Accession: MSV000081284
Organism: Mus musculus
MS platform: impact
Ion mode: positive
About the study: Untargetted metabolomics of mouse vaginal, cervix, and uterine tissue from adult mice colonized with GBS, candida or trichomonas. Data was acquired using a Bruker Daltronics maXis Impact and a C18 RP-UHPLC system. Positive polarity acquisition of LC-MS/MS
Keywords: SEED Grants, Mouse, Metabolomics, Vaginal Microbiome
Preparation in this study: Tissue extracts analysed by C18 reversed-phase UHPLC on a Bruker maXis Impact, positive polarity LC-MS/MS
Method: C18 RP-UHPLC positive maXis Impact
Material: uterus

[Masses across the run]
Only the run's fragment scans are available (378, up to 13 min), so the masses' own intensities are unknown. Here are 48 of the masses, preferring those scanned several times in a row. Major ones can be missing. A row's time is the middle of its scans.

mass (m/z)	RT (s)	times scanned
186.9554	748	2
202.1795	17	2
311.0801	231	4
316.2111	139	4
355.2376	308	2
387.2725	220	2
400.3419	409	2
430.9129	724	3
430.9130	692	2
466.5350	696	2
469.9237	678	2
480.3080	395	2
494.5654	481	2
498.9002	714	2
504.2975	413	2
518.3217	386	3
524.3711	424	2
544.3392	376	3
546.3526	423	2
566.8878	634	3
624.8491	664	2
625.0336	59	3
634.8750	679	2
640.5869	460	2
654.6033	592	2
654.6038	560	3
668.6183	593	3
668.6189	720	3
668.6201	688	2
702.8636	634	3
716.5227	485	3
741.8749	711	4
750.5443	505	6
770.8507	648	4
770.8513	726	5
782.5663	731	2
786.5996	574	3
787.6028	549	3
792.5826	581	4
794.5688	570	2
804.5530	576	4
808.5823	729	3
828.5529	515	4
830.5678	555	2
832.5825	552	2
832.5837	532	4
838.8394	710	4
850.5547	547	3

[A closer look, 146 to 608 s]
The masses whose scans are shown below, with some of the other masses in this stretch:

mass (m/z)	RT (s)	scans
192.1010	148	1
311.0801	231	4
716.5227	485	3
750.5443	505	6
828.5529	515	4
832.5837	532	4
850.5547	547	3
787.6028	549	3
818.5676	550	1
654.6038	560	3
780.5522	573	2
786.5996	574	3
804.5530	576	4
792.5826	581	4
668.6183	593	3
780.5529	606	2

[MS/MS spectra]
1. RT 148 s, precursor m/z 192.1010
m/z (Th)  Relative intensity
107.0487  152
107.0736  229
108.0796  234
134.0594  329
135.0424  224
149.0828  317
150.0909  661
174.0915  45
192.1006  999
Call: Composition C11H14NO2+; not identified further. Confidence 1.00. Likely class: Pyridines and derivatives.
Fragment ions:
- 192.1006 C11H14NO2+ precursor
- 174.0915 C11H12NO+ loss of H2O
- 150.0909 C9H12NO+ loss of C2H2O
- 149.0828 C9H11NO+•
- 134.0594 C8H8NO+ loss of C3H6O
- 107.0736 C7H9N+•
- 107.0487 C7H7O+ loss of C4H7NO

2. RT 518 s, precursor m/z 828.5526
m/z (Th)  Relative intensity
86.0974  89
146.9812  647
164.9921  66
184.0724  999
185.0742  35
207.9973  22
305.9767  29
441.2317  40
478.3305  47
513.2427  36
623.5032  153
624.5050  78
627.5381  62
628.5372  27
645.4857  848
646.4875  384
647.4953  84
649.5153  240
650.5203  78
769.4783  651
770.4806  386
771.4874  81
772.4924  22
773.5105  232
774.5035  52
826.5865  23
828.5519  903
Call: Composition C46H80NNaO8P+; not identified further. Confidence 0.98. Likely class: Glycerophospholipids.
Fragment ions:
- 828.5519 C46H80NNaO8P+ precursor
- 769.4783 C43H71NaO8P+ loss of C3H9N
- 164.9921 C2H7NaO5P+
- 146.9812 C2H5NaO4P+

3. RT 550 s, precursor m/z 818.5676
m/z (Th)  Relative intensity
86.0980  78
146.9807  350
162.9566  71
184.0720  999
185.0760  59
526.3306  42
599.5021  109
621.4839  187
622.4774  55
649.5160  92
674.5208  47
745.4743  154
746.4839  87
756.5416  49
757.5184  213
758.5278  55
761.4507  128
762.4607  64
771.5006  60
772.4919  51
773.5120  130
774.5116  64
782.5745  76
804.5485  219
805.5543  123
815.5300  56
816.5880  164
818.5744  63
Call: Composition C47H81NO8P+; not identified further. Confidence 0.91. Likely class: Glycerophospholipids.
Fragment ions:
- 818.5744 C47H81NO8P+ precursor
- 773.5120 C45H74O8P+ loss of C2H7N
- 757.5184 C45H74O7P+ loss of C2H7NO
- 649.5160 C36H74O7P+
- 621.4839 C34H70O7P+
- 599.5021 C39H67O4+
- 526.3306 C28H49NO6P+

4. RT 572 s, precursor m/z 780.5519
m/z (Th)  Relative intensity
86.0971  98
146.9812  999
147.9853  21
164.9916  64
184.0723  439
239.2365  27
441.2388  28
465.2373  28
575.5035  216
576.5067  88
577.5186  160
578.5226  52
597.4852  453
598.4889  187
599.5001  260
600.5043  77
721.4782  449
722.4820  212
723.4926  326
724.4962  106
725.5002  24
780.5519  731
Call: Composition C42H80NNaO8P+; not identified further. Confidence 0.98. Likely class: Glycerophospholipids.
Fragment ions:
- 780.5519 C42H80NNaO8P+ precursor
- 723.4926 C39H73NaO8P+ loss of C3H7N
- 721.4782 C39H71NaO8P+ loss of C3H9N
- 599.5001 C37H68NaO4+
- 575.5035 C37H67O4+
- 164.9916 C2H7NaO5P+
- 146.9812 C2H5NaO4P+
- 86.0971 C5H12N+

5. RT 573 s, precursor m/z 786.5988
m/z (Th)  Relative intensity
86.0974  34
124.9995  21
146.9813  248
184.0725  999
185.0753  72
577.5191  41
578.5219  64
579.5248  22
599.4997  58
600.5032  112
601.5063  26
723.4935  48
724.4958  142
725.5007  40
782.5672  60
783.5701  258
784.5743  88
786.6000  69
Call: Composition C44H85NO8P+; not identified further. Confidence 0.99. Likely class: Glycerophospholipids.
Fragment ions:
- 786.6000 C44H85NO8P+ precursor
- 577.5191 C37H69O4+

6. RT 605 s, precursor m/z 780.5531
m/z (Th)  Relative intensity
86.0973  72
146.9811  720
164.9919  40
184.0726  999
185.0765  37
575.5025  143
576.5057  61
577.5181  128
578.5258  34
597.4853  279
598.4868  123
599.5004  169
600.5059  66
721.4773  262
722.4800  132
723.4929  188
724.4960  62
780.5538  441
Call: Composition C42H80NNaO8P+; not identified further. Confidence 0.98. Likely class: Glycerophospholipids.
Fragment ions:
- 780.5538 C42H80NNaO8P+ precursor
- 723.4929 C39H73NaO8P+ loss of C3H7N
- 721.4773 C39H71NaO8P+ loss of C3H9N
- 599.5004 C37H68NaO4+
- 164.9919 C2H7NaO5P+
- 146.9811 C2H5NaO4P+
- 86.0973 C5H12N+

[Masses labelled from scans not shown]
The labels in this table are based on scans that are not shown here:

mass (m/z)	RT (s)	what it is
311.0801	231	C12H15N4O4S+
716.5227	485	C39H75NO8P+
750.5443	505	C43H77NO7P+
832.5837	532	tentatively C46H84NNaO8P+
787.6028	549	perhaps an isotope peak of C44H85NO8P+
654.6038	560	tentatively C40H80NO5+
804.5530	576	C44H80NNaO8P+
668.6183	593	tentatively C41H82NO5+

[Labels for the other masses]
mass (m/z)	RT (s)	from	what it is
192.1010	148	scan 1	C11H14NO2+
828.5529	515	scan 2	C46H80NNaO8P+
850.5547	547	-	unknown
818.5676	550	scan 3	C47H81NO8P+
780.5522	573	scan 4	C42H80NNaO8P+
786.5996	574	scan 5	C44H85NO8P+
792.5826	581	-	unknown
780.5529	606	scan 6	C42H80NNaO8P+